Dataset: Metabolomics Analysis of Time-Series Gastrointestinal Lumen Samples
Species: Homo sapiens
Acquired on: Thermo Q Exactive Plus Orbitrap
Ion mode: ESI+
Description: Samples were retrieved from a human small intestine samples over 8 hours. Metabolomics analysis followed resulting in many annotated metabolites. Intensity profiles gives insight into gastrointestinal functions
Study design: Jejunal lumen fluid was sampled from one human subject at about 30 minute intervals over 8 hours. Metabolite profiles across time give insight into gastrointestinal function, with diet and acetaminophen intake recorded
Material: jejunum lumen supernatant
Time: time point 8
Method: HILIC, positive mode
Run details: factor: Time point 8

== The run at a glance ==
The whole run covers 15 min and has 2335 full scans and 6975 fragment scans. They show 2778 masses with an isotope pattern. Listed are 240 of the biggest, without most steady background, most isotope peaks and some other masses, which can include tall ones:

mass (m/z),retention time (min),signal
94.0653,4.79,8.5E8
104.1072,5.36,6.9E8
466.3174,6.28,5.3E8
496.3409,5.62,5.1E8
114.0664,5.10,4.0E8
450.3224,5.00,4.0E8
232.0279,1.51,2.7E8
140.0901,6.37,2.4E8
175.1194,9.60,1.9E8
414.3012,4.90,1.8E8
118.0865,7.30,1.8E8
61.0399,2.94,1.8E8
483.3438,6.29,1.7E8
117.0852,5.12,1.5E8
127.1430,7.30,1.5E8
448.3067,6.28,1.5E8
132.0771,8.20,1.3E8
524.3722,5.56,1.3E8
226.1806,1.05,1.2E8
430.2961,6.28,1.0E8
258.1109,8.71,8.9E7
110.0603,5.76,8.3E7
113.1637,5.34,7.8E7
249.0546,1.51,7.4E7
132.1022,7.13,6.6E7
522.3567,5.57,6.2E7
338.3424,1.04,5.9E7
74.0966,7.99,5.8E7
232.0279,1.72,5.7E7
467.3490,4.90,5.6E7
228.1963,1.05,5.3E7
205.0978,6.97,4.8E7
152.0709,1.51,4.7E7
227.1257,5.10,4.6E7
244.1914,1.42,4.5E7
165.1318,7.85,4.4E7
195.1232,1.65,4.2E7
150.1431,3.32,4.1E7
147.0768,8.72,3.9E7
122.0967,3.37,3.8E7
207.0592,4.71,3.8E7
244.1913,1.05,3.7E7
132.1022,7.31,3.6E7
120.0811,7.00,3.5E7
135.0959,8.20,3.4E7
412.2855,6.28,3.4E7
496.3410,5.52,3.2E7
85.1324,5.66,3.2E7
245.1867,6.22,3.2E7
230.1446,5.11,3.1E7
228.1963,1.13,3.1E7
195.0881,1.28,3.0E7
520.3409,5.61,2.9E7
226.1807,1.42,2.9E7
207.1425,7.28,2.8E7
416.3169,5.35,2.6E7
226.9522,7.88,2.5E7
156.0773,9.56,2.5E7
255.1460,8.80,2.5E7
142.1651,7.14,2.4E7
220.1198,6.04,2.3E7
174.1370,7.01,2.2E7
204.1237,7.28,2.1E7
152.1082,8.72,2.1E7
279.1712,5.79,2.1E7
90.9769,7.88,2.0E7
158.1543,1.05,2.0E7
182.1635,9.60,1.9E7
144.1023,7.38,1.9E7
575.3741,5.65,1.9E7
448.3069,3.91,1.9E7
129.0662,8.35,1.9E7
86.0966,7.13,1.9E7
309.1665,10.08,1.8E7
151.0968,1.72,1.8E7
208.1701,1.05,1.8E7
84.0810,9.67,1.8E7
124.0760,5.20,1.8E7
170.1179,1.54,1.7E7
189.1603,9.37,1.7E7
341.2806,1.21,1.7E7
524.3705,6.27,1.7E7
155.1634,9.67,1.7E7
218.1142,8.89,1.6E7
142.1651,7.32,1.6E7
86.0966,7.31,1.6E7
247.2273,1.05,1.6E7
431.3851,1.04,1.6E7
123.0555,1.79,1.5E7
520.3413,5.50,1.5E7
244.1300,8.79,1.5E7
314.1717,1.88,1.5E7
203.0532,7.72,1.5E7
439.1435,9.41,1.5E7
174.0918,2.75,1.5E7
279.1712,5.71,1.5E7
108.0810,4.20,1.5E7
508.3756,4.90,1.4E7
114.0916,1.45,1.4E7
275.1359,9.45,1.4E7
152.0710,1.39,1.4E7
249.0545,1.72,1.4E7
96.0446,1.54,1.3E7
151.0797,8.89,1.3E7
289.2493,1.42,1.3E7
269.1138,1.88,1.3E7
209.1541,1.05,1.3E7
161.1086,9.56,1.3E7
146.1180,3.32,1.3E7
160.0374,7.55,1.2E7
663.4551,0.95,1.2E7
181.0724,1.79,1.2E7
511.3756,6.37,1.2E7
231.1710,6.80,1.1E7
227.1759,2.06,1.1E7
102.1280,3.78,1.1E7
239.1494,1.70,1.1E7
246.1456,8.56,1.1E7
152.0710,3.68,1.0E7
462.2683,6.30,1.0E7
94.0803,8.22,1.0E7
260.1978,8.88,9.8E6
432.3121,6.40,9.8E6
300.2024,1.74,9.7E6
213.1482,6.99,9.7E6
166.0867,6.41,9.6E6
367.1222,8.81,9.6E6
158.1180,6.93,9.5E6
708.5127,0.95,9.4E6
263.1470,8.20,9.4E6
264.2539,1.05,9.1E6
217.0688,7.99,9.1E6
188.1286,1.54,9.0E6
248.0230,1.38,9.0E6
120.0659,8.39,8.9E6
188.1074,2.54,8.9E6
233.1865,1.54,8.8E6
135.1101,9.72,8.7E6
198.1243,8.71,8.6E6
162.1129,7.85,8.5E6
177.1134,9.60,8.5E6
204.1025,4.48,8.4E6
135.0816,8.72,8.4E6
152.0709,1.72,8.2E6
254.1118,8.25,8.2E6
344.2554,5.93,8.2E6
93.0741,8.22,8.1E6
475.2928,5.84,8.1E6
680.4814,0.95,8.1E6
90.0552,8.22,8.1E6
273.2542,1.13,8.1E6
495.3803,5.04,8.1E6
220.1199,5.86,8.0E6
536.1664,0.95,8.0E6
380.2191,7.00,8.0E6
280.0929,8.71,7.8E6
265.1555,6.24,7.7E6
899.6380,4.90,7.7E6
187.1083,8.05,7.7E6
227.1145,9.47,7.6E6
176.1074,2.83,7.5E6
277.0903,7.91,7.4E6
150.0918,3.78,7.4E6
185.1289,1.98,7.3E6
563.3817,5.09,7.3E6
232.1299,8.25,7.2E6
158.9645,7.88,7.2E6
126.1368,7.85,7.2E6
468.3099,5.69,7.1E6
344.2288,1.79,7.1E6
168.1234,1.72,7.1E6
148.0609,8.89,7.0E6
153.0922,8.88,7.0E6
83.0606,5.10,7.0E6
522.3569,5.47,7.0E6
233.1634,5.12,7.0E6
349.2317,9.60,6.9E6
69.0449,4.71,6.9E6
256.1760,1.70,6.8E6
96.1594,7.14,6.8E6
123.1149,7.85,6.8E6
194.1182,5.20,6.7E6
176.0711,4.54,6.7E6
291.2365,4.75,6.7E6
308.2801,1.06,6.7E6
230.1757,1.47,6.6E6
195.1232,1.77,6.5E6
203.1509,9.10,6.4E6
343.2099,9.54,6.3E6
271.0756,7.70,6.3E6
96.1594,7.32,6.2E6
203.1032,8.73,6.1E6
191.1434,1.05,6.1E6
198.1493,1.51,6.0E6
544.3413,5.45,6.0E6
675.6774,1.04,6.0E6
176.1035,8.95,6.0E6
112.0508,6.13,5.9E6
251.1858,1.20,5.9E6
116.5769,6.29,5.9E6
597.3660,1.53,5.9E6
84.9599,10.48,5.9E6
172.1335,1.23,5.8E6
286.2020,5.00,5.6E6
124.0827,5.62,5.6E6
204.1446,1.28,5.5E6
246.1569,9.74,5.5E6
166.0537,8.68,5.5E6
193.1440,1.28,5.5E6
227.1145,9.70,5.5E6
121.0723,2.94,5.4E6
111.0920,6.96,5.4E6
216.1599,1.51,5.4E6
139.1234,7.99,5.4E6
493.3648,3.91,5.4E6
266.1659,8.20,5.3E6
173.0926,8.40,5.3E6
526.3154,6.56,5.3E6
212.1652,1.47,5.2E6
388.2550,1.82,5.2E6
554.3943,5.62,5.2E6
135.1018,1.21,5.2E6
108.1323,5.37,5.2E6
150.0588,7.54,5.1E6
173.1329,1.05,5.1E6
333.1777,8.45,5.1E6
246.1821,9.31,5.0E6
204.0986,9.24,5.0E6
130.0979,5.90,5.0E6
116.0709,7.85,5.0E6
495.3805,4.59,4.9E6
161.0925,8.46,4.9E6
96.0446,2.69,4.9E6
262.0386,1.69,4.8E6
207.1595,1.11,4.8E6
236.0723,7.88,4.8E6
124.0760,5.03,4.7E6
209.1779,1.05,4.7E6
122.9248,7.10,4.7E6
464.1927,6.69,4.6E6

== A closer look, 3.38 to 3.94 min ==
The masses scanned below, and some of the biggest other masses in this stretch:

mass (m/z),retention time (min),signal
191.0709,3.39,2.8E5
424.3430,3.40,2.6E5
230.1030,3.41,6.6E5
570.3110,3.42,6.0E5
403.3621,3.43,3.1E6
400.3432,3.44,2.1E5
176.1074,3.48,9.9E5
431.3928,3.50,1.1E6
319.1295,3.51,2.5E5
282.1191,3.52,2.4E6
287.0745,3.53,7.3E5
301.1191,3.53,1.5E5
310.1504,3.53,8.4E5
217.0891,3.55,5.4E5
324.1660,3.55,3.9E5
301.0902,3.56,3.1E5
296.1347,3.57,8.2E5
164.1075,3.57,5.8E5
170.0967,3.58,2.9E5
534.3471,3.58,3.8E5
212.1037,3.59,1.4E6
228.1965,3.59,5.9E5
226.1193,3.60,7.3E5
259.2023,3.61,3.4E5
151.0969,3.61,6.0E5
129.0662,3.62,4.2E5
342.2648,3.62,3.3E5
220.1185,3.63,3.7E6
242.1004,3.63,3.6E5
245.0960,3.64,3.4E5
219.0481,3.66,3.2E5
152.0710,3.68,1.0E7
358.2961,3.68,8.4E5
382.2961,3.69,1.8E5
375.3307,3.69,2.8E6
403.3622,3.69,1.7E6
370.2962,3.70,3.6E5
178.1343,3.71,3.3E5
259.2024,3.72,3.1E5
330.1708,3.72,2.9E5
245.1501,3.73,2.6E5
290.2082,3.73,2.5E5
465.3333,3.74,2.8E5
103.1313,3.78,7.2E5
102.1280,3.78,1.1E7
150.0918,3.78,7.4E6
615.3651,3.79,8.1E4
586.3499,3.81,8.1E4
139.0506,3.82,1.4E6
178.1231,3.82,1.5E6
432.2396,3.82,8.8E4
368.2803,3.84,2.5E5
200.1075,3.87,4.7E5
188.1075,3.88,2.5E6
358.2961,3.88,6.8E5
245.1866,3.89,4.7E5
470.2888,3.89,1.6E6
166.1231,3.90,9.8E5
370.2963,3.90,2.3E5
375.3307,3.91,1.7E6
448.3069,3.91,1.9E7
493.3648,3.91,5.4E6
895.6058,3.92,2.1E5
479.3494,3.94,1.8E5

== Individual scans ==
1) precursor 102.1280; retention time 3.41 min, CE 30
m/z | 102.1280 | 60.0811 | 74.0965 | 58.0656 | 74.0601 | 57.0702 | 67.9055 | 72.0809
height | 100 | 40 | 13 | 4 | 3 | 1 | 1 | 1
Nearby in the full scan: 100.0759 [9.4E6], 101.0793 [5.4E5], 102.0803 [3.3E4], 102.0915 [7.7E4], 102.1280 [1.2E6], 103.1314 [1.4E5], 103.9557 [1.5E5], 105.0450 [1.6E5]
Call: Ion formula C6H16N+; adduct and structure open. Class: Organonitrogen compounds.
Peak assignments: 58.0656: C3H8N+ (loss of C3H8); 60.0811: C3H10N+ (loss of C3H6); 74.0965: C4H12N+ (loss of C2H4); 102.1280: precursor

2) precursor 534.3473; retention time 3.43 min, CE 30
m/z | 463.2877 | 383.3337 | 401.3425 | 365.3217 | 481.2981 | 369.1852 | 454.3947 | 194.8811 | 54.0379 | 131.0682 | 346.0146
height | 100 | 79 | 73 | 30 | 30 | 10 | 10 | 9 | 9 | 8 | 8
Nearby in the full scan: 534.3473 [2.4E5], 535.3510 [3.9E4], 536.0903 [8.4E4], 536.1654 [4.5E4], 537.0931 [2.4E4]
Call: Likely formula C27H48O7S ([M+NH4]+, ion C27H52NO7S+).

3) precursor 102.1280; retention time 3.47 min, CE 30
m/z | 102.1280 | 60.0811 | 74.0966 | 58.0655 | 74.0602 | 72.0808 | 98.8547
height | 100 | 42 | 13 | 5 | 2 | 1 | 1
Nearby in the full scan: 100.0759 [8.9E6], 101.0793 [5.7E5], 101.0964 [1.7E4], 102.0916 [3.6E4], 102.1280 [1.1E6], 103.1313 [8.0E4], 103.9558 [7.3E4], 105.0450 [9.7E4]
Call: Ion formula C6H16N+; adduct and structure open. Class: Organonitrogen compounds.
Peak assignments: 58.0655: C3H8N+ (loss of C3H8); 60.0811: C3H10N+ (loss of C3H6); 74.0966: C4H12N+ (loss of C2H4); 102.1280: precursor

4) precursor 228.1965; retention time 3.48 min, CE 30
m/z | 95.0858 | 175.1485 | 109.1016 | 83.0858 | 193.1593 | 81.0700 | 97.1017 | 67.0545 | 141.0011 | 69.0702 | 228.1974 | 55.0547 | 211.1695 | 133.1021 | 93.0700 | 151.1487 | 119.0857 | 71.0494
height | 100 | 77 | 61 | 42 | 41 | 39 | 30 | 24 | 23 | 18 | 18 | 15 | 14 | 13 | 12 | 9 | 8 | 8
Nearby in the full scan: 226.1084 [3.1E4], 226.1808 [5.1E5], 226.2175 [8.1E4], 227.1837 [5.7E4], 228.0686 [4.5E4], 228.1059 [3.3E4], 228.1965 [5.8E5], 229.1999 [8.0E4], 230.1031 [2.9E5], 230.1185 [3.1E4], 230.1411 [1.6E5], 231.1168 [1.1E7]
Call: Ion formula C13H26NO2+; adduct and structure open.
Peak assignments: 55.0547: C4H7+ (loss of C9H19NO2); 67.0545: C5H7+ (loss of C8H19NO2); 69.0702: C5H9+ (loss of C8H17NO2); 71.0494: C4H7O+ (loss of C9H19NO); 81.0700: C6H9+ (loss of C7H17NO2); 83.0858: C6H11+ (loss of C7H15NO2); 93.0700: C7H9+; 95.0858: C7H11+ (loss of C6H15NO2); 97.1017: C7H13+ (loss of C6H13NO2); 109.1016: C8H13+ (loss of C5H13NO2); 119.0857: C9H11+; 133.1021: C10H13+; 151.1487: C11H19+ (loss of C2H7NO2); 175.1485: C13H19+ (loss of 2 H2O + NH3); 193.1593: C13H21O+ (loss of H2O + NH3); 211.1695: C13H23O2+ (loss of NH3); 228.1974: precursor

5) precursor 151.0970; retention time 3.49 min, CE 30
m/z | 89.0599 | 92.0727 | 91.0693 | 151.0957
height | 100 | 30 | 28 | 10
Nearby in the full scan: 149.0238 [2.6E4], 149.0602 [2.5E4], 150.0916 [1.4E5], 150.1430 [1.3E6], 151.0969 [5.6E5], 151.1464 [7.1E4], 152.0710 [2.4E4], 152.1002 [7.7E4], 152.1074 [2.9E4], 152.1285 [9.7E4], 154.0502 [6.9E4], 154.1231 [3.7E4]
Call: Likely formula C6H14O4 ([M+H]+, ion C6H15O4+).
Peak assignments: 89.0599: C4H9O2+ (loss of C2H6O2); 151.0957: precursor
Chance of each structure for C6H14O4 [M+H]+: 41% Triethylene glycol, OCCOCCOCCO; 59% not listed

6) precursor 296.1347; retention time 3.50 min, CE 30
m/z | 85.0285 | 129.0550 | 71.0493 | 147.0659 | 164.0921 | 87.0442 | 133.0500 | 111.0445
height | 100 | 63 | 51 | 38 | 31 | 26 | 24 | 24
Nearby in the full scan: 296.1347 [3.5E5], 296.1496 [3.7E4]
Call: Ion formula C11H22NO8+; adduct and structure open.
Peak assignments: 71.0493: C4H7O+; 85.0285: C4H5O2+; 87.0442: C4H7O2+; 111.0445: C6H7O2+; 129.0550: C6H9O3+ (loss of C5H13NO5); 133.0500: C5H9O4+ (loss of C6H13NO4); 147.0659: C6H11O4+ (loss of C5H11NO4); 164.0921: C6H14NO4+ (loss of C5H8O4)

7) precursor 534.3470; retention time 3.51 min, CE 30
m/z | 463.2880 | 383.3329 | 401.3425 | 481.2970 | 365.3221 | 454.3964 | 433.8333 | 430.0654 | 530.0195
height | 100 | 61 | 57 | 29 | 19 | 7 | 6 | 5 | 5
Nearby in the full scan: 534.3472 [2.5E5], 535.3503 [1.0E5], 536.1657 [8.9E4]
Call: Ion formula C27H52NO7S+; adduct and structure open. A better scan would help confirm this.

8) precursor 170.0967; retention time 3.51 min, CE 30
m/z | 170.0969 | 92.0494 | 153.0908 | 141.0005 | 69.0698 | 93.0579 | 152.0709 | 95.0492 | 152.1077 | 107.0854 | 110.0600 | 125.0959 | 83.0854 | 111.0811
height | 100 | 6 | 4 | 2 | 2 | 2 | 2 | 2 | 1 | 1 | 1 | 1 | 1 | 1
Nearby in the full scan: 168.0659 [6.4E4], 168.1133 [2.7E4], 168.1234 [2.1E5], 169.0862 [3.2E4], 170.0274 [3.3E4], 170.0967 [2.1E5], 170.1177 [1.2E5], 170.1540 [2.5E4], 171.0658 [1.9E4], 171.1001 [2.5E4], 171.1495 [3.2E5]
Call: Ion formula C12H12N+; adduct and structure open.

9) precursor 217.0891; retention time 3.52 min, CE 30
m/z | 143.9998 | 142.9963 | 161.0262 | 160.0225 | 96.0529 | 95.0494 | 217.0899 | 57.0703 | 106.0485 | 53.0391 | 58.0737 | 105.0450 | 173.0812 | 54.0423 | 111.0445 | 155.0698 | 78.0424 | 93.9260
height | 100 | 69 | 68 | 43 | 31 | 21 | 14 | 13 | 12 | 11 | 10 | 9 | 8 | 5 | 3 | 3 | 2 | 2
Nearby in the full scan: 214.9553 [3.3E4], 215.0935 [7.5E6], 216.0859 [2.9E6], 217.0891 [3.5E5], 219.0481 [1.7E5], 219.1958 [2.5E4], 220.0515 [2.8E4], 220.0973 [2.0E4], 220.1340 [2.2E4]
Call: Probably not a sample metabolite as such: magnesium adduct ion, MgC4H16N3O4Na+.

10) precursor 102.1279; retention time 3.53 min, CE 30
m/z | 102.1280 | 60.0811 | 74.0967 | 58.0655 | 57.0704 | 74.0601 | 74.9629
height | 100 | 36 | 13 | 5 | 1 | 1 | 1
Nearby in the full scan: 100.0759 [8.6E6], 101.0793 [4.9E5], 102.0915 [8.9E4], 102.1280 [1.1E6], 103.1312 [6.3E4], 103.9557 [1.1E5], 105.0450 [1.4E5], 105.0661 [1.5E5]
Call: Ion formula C6H16N+; adduct and structure open. Class: Organonitrogen compounds.
Peak assignments: 58.0655: C3H8N+ (loss of C3H8); 60.0811: C3H10N+ (loss of C3H6); 74.0967: C4H12N+ (loss of C2H4); 102.1280: precursor

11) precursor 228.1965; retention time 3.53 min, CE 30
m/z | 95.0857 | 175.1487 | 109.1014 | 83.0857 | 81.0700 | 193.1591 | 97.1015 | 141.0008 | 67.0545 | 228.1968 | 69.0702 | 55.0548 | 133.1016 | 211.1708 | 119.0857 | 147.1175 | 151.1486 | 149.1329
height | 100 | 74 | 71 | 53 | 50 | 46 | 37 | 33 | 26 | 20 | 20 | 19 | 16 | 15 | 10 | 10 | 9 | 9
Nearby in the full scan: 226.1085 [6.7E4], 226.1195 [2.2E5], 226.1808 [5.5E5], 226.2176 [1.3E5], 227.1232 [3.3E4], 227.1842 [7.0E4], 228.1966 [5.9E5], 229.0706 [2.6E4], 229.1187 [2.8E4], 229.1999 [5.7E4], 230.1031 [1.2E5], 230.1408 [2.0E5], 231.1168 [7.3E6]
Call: Ion formula C13H26NO2+; adduct and structure open. Class: Fatty Acyls.
Peak assignments: 55.0548: C4H7+ (loss of C9H19NO2); 67.0545: C5H7+ (loss of C8H19NO2); 69.0702: C5H9+ (loss of C8H17NO2); 81.0700: C6H9+ (loss of C7H17NO2); 83.0857: C6H11+ (loss of C7H15NO2); 95.0857: C7H11+ (loss of C6H15NO2); 97.1015: C7H13+ (loss of C6H13NO2); 109.1014: C8H13+ (loss of C5H13NO2); 119.0857: C9H11+; 133.1016: C10H13+; 147.1175: C11H15+; 149.1329: C11H17+; 151.1486: C11H19+ (loss of C2H7NO2); 175.1487: C13H19+ (loss of 2 H2O + NH3); 193.1591: C13H21O+ (loss of H2O + NH3); 228.1968: precursor

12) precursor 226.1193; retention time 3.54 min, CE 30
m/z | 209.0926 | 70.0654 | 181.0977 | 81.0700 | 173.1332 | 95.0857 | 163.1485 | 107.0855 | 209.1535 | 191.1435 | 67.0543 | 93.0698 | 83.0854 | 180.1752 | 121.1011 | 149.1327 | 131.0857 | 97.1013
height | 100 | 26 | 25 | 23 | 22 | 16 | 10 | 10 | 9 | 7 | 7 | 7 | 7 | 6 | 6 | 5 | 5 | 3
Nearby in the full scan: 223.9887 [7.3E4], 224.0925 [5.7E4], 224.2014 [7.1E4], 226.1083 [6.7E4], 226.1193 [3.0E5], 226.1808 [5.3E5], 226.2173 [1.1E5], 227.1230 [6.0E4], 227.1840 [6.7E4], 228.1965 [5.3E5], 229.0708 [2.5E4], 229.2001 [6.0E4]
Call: Likely formula C10H15N3O3 ([M+H]+, ion C10H16N3O3+). Class: Carboxylic acids and derivatives. The spectrum may be mixed.
Peak assignments: 67.0543: C5H7+ (loss of C5H9N3O3); 70.0654: C4H8N+ (loss of C6H8N2O3); 81.0700: C6H9+ (loss of C4H7N3O3); 83.0854: C6H11+ (loss of C4H5N3O3); 93.0698: C7H9+ (loss of C3H7N3O3); 95.0857: C7H11+ (loss of C3H5N3O3); 107.0855: C8H11+ (loss of C2H5N3O3); 121.1011: C9H13+ (loss of CH3N3O3); 181.0977: C9H13N2O2+ (loss of CH3NO); 209.0926: C10H13N2O3+ (loss of NH3)
Chance of each structure for C10H15N3O3 [M+H]+: 9% 5-oxo-N-(pyrrolidine-2-carbonyl)pyrrolidine-2-carboxamide, O=C1CCC(C(=O)NC(=O)C2CCCN2)N1; 5% NC(=O)C1CCCN1C(=O)C1CCC(=O)N1; 4% NC(=O)CCC1NC(=O)C2CCCN2C1=O (in silico); 82% not listed

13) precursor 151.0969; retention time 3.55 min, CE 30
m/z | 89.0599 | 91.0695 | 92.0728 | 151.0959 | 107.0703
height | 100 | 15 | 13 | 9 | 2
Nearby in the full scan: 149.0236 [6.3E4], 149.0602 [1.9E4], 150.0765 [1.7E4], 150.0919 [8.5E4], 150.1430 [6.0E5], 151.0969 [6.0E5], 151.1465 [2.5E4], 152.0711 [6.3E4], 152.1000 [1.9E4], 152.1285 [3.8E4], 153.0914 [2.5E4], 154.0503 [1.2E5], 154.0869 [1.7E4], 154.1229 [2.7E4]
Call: Likely formula C6H14O4 ([M+H]+, ion C6H15O4+).
Peak assignments: 89.0599: C4H9O2+ (loss of C2H6O2); 151.0959: precursor
Chance of each structure for C6H14O4 [M+H]+: 41% Triethylene glycol, OCCOCCOCCO; 59% not listed

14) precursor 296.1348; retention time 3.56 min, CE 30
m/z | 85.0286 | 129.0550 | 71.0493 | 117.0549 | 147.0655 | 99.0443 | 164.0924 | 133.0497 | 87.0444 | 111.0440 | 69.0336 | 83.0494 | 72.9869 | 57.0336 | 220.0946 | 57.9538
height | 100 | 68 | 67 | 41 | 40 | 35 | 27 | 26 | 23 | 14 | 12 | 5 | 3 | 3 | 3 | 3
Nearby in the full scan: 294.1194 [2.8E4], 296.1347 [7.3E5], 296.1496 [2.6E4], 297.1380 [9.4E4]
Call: Ion formula C11H22NO8+; adduct and structure open.
Peak assignments: 69.0336: C4H5O+; 71.0493: C4H7O+; 83.0494: C5H7O+; 85.0286: C4H5O2+; 87.0444: C4H7O2+; 99.0443: C5H7O2+ (loss of C6H15NO6); 111.0440: C6H7O2+; 117.0549: C5H9O3+ (loss of C6H13NO5); 129.0550: C6H9O3+ (loss of C5H13NO5); 133.0497: C5H9O4+ (loss of C6H13NO4); 147.0655: C6H11O4+ (loss of C5H11NO4); 164.0924: C6H14NO4+ (loss of C5H8O4)

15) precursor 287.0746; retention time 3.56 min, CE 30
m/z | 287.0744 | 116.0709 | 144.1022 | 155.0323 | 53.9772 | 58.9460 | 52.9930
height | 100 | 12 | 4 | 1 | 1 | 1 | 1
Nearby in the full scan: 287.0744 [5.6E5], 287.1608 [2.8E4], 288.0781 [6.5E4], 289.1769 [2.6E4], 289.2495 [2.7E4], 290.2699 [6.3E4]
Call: Ion formula C10H16NaO8+; adduct and structure open. This ion alone may not settle the call.

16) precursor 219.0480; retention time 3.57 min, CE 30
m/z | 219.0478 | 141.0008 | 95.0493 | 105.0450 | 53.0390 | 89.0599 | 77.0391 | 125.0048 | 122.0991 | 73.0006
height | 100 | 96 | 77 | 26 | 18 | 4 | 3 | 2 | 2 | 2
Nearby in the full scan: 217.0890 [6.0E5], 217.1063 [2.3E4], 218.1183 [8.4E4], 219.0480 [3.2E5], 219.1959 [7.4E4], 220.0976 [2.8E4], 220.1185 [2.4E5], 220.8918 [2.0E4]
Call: Likely formula C12H10O2S ([M+H]+, ion C12H11O2S+).
Peak assignments: 53.0390: C4H5+ (loss of C8H6O2S); 95.0493: C6H7O+ (loss of C6H4OS); 141.0008: C6H5O2S+ (loss of C6H6); 219.0478: precursor
Chance of each structure for C12H10O2S [M+H]+: 45% Diphenylsulfone, O=S(=O)(c1ccccc1)c1ccccc1; 55% not listed

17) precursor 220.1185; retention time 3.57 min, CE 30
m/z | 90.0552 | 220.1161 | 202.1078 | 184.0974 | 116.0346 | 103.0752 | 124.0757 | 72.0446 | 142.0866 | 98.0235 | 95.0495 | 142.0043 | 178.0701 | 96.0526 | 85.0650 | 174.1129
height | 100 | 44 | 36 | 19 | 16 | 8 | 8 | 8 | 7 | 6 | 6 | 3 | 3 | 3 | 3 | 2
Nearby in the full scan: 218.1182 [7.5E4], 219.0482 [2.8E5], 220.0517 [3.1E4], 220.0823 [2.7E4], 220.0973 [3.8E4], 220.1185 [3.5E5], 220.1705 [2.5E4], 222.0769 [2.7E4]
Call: C9H17NO5, seen as [M+H]+. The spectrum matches pantothenic acid, CC(C)(CO)C(O)C(=O)NCCC(=O)O (MSI level 2).
Peak assignments: 72.0446: C3H6NO+ (loss of C6H12O4); 85.0650: C5H9O+ (loss of C4H9NO4); 90.0552: C3H8NO2+ (loss of C6H10O3); 95.0495: C6H7O+; 98.0235: C4H4NO2+; 103.0752: C5H11O2+ (loss of C4H7NO3); 116.0346: C4H6NO3+ (loss of C5H12O2); 124.0757: C7H10NO+; 142.0866: C7H12NO2+ (loss of C2H6O3); 174.1129: C8H16NO3+ (loss of CH2O2); 184.0974: C9H14NO3+ (loss of 2 H2O); 202.1078: C9H16NO4+ (loss of H2O); 220.1161: precursor

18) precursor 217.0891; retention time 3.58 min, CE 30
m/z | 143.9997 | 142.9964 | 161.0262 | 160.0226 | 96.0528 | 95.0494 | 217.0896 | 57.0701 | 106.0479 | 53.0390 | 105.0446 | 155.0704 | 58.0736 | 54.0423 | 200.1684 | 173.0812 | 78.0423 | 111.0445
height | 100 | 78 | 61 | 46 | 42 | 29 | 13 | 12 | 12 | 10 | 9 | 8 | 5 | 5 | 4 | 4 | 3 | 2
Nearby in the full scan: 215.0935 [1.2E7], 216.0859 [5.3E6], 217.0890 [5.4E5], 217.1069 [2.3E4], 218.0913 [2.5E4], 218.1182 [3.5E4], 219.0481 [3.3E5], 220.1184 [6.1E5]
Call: Probably not a sample metabolite as such: magnesium adduct ion, MgC4H16N3O4Na+.

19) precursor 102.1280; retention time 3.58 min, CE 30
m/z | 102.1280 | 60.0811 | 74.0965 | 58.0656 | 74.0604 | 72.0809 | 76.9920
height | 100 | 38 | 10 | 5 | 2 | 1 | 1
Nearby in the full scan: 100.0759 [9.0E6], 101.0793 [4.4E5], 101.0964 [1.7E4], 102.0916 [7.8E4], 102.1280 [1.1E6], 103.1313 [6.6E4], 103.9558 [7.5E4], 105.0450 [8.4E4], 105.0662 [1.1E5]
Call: Ion formula C6H16N+; adduct and structure open.
Peak assignments: 58.0656: C3H8N+ (loss of C3H8); 60.0811: C3H10N+ (loss of C3H6); 74.0965: C4H12N+ (loss of C2H4); 102.1280: precursor

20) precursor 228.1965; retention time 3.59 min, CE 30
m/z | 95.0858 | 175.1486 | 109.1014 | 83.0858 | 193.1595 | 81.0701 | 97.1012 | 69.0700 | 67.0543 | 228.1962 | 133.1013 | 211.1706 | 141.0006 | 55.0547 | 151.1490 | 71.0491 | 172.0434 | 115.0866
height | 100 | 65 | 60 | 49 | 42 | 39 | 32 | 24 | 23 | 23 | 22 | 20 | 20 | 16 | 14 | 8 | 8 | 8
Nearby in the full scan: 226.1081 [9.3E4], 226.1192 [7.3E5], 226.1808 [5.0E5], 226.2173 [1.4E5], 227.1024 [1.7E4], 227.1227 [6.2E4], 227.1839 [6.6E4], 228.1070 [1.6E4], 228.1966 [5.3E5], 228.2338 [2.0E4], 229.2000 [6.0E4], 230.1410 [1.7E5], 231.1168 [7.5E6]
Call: Ion formula C13H26NO2+; adduct and structure open.
Peak assignments: 55.0547: C4H7+ (loss of C9H19NO2); 67.0543: C5H7+ (loss of C8H19NO2); 69.0700: C5H9+ (loss of C8H17NO2); 71.0491: C4H7O+ (loss of C9H19NO); 81.0701: C6H9+ (loss of C7H17NO2); 83.0858: C6H11+ (loss of C7H15NO2); 95.0858: C7H11+ (loss of C6H15NO2); 97.1012: C7H13+ (loss of C6H13NO2); 109.1014: C8H13+ (loss of C5H13NO2); 133.1013: C10H13+; 151.1490: C11H19+ (loss of C2H7NO2); 175.1486: C13H19+ (loss of 2 H2O + NH3); 193.1595: C13H21O+ (loss of H2O + NH3); 211.1706: C13H23O2+ (loss of NH3); 228.1962: precursor

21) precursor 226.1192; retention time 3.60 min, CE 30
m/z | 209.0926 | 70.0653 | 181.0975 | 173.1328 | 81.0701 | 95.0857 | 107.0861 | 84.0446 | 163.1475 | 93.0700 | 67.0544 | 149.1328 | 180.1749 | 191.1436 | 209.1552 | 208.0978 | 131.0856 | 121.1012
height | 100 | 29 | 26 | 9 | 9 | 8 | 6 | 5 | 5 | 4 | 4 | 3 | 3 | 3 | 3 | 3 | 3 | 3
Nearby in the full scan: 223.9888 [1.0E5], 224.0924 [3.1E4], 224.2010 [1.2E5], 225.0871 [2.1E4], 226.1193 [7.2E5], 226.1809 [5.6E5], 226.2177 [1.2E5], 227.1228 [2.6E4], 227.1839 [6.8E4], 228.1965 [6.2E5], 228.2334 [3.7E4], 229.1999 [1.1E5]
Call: Likely formula C10H15N3O3 ([M+H]+, ion C10H16N3O3+). Class: Carboxylic acids and derivatives.
Peak assignments: 70.0653: C4H8N+ (loss of C6H8N2O3); 81.0701: C6H9+ (loss of C4H7N3O3); 84.0446: C4H6NO+ (loss of C6H10N2O2); 95.0857: C7H11+ (loss of C3H5N3O3); 107.0861: C8H11+ (loss of C2H5N3O3); 181.0975: C9H13N2O2+ (loss of CH3NO); 209.0926: C10H13N2O3+ (loss of NH3)
Chance of each structure for C10H15N3O3 [M+H]+: 9% 5-oxo-N-(pyrrolidine-2-carbonyl)pyrrolidine-2-carboxamide, O=C1CCC(C(=O)NC(=O)C2CCCN2)N1; 5% NC(=O)C1CCCN1C(=O)C1CCC(=O)N1; 4% NC(=O)CCC1NC(=O)C2CCCN2C1=O (in silico); 82% not listed

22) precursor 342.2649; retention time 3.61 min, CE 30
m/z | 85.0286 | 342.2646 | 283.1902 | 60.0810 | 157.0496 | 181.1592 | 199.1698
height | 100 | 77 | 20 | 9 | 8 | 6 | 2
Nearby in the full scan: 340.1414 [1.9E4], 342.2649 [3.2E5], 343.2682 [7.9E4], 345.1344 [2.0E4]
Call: CAR 12:1, C19H35NO4, [M+H]+; acylcarnitine by its class-specific fragments. The chain is known only by its carbons and double bonds.
Peak assignments: 60.0810: C3H10N+; 85.0286: C4H5O2+; 157.0496: C7H9O4+ (loss of C12H27N); 181.1592: C12H21O+ (loss of C7H15NO3); 283.1902: C16H27O4+ (loss of C3H9N); 342.2646: precursor

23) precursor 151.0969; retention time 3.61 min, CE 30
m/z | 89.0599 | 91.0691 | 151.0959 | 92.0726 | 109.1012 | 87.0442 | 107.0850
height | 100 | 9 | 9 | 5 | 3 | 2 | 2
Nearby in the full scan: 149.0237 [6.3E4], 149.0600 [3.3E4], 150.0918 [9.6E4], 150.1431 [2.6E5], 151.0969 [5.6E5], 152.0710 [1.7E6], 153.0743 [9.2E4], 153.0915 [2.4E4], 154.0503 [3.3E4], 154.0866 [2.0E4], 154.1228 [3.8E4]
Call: Likely formula C6H14O4 ([M+H]+, ion C6H15O4+).
Peak assignments: 89.0599: C4H9O2+ (loss of C2H6O2); 151.0959: precursor
Chance of each structure for C6H14O4 [M+H]+: 44% Triethylene glycol, OCCOCCOCCO; 56% not listed

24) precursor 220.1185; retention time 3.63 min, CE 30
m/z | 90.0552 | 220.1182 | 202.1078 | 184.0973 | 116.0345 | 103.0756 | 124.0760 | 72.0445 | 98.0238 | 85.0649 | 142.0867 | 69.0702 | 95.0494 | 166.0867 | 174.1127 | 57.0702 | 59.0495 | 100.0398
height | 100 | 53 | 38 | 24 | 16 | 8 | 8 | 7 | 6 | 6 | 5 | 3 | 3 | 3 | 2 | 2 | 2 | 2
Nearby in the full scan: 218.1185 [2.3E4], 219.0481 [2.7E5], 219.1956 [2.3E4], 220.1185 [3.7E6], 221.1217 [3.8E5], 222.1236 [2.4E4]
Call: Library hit: pantothenic acid; C9H17NO5; [M+H]+; CC(C)(CO)C(O)C(=O)NCCC(=O)O.
Peak assignments: 57.0702: C4H9+ (loss of C5H9NO5); 59.0495: C3H7O+ (loss of C6H11NO4); 69.0702: C5H9+ (loss of C4H9NO5); 72.0445: C3H6NO+ (loss of C6H12O4); 85.0649: C5H9O+ (loss of C4H9NO4); 90.0552: C3H8NO2+ (loss of C6H10O3); 95.0494: C6H7O+; 98.0238: C4H4NO2+; 100.0398: C4H6NO2+ (loss of C5H12O3); 103.0756: C5H11O2+ (loss of C4H7NO3); 116.0345: C4H6NO3+ (loss of C5H12O2); 124.0760: C7H10NO+; 142.0867: C7H12NO2+ (loss of C2H6O3); 166.0867: C9H12NO2+ (loss of 3 H2O); 174.1127: C8H16NO3+ (loss of CH2O2); 184.0973: C9H14NO3+ (loss of 2 H2O); 202.1078: C9H16NO4+ (loss of H2O); 220.1182: precursor

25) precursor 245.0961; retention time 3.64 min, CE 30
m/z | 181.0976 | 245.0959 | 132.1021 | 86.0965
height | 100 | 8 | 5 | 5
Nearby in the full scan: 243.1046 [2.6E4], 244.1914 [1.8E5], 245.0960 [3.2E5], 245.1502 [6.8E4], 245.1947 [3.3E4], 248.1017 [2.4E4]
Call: Likely formula C10H16N2O3S ([M+H]+, ion C10H17N2O3S+).
Peak assignments: 86.0965: C5H12N+ (loss of C5H5NO3S); 132.1021: C6H14NO2+ (loss of C4H3NOS); 181.0976: C9H13N2O2+ (loss of CH4OS); 245.0959: precursor
Chance of each structure for C10H16N2O3S [M+H]+: 44% Cyclo(L-Pro-OMet), C[S+]([O-])CCC1NC(=O)C2CCCN2C1=O; 56% not listed

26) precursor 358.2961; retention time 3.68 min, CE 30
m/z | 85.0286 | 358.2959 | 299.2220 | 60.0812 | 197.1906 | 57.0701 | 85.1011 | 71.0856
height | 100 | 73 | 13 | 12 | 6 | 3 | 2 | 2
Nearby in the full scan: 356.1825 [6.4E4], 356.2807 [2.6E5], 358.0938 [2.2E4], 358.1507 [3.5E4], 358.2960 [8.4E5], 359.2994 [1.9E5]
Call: [M+H]+ of CAR 13:0, C20H39NO4 (rule-based lipid annotation).
Peak assignments: 60.0812: C3H10N+; 85.0286: C4H5O2+; 197.1906: C13H25O+ (loss of C7H15NO3); 299.2220: C17H31O4+ (loss of C3H9N); 358.2959: precursor

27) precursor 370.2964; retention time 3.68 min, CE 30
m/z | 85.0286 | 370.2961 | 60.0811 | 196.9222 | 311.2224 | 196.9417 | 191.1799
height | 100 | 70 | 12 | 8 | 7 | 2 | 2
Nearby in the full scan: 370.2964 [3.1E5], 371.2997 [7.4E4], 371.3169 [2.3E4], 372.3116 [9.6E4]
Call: Lipid: CAR 14:1 (C21H39NO4, [M+H]+).
Peak assignments: 60.0811: C3H10N+; 85.0286: C4H5O2+; 311.2224: C18H31O4+ (loss of C3H9N); 370.2961: precursor

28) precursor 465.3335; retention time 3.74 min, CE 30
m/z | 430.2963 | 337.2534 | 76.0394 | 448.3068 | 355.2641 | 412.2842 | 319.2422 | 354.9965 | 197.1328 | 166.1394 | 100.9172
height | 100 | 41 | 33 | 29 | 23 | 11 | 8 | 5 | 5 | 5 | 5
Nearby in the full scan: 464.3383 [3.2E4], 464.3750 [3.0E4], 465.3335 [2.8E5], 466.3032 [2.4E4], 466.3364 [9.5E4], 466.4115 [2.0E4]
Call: Likely formula C26H41NO5 ([M+NH4]+, ion C26H45N2O5+).
Peak assignments: 76.0394: C2H6NO2+; 197.1328: C15H17+; 319.2422: C24H31+; 337.2534: C24H33O+; 355.2641: C24H35O2+; 430.2963: C26H40NO4+ (loss of H2O + NH3); 448.3068: C26H42NO5+ (loss of NH3)
Chance of each structure for C26H41NO5 [M+NH4]+: 49% 7-oxo-glycolithocholate, CC(CCC(=O)NCC(=O)O)C1CCC2C3C(=O)CC4CC(O)CCC4(C)C3CCC12C; 4% CC(CCC(=O)NCC(=O)O)C1CCC2C3CCC4CC(O)CCC4(C)C3CC(=O)C12C (in silico); 47% not listed

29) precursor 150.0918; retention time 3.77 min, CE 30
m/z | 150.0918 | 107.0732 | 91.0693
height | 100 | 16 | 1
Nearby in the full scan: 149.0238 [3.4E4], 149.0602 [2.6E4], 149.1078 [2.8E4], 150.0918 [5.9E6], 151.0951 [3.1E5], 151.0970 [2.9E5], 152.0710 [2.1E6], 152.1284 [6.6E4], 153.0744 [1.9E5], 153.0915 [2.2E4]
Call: Ion formula C9H12NO+; adduct and structure open.
Peak assignments: 107.0732: C7H9N+•; 150.0918: precursor

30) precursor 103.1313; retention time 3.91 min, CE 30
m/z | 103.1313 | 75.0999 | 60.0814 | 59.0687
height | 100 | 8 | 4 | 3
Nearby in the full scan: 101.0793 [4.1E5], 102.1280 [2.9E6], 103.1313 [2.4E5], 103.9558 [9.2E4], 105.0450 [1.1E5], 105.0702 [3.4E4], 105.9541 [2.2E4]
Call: Ion formula C6H16N+; adduct and structure open. The selected precursor is its M+1 isotope peak.

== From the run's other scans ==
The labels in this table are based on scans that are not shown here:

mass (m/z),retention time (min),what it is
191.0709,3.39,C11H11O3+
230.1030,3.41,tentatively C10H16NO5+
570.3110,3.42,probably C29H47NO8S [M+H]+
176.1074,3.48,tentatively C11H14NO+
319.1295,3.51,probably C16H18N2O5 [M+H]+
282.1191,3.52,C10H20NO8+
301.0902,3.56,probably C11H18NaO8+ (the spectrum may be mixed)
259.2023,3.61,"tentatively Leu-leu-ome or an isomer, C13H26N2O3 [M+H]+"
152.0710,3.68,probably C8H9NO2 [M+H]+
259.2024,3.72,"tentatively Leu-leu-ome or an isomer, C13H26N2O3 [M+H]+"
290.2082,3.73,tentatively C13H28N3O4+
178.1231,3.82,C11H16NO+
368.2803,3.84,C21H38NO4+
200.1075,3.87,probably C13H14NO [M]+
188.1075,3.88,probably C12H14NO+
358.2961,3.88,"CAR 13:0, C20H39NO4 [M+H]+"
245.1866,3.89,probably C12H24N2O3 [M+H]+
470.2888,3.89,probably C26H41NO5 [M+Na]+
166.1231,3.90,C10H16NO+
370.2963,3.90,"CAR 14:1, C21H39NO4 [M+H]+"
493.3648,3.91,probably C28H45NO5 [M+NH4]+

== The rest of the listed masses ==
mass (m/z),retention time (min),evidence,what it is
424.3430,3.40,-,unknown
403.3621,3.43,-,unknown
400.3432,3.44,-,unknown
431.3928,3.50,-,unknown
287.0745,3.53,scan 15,probably C10H16NaO8+
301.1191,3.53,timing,probably [M+H-H2O]+ of the molecule that gives 319.1295 (C16H18N2O5)
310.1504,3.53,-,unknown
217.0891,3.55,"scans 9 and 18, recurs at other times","probably a magnesium adduct ion (perhaps background, or a peak's tail)"
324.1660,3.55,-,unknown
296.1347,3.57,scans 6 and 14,C11H22NO8+
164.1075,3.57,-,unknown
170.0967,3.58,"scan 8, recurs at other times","probably C12H12N+ (perhaps background, or a peak's tail)"
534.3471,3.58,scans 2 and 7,probably C27H48O7S [M+NH4]+
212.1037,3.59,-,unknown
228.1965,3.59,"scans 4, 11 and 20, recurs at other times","C13H26NO2+ (perhaps background, or a peak's tail)"
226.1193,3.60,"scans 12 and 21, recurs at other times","probably C10H15N3O3 [M+H]+ (the spectrum may be mixed) (perhaps background, or a peak's tail)"
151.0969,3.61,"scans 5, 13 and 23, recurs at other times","probably C6H14O4 [M+H]+ (perhaps background, or a peak's tail)"
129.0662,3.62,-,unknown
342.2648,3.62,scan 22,"CAR 12:1, C19H35NO4 [M+H]+"
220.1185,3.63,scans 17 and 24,"putatively pantothenic acid, C9H17NO5 [M+H]+"
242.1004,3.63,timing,probably [M+Na]+ of the molecule that gives 220.1185 (putatively pantothenic acid)
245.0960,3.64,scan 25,probably C10H16N2O3S [M+H]+
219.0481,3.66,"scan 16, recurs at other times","probably C12H10O2S [M+H]+ (perhaps background, or a peak's tail)"
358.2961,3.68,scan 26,"CAR 13:0, C20H39NO4 [M+H]+"
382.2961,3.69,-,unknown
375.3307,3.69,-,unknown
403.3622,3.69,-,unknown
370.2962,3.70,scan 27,"CAR 14:1, C21H39NO4 [M+H]+"
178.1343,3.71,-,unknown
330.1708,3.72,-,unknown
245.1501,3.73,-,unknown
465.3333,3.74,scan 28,probably C26H41NO5 [M+NH4]+
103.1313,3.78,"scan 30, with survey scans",probably an isotope peak of 102.1280
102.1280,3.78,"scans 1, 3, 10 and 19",C6H16N+
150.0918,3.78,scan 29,C9H12NO+
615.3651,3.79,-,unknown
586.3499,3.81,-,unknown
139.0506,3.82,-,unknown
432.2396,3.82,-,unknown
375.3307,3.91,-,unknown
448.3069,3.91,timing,probably [M+H]+ of the molecule that gives 470.2888 (C26H41NO5)
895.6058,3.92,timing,probably [2M+H]+ of the molecule that gives 470.2888 (C26H41NO5)
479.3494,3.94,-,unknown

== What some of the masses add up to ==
- At 3.51 min, 2 masses probably come from one molecule, C16H18N2O5: 319.1295 [M+H]+ and 301.1191 [M+H-H2O]+.
- At 3.63 min, 2 masses probably come from one molecule, putatively pantothenic acid (C9H17NO5): 220.1185 [M+H]+ and 242.1004 [M+Na]+.
- At 3.89 min, 3 masses probably come from one molecule, C26H41NO5: 470.2888 [M+Na]+, 448.3069 [M+H]+ and 895.6058 [2M+H]+.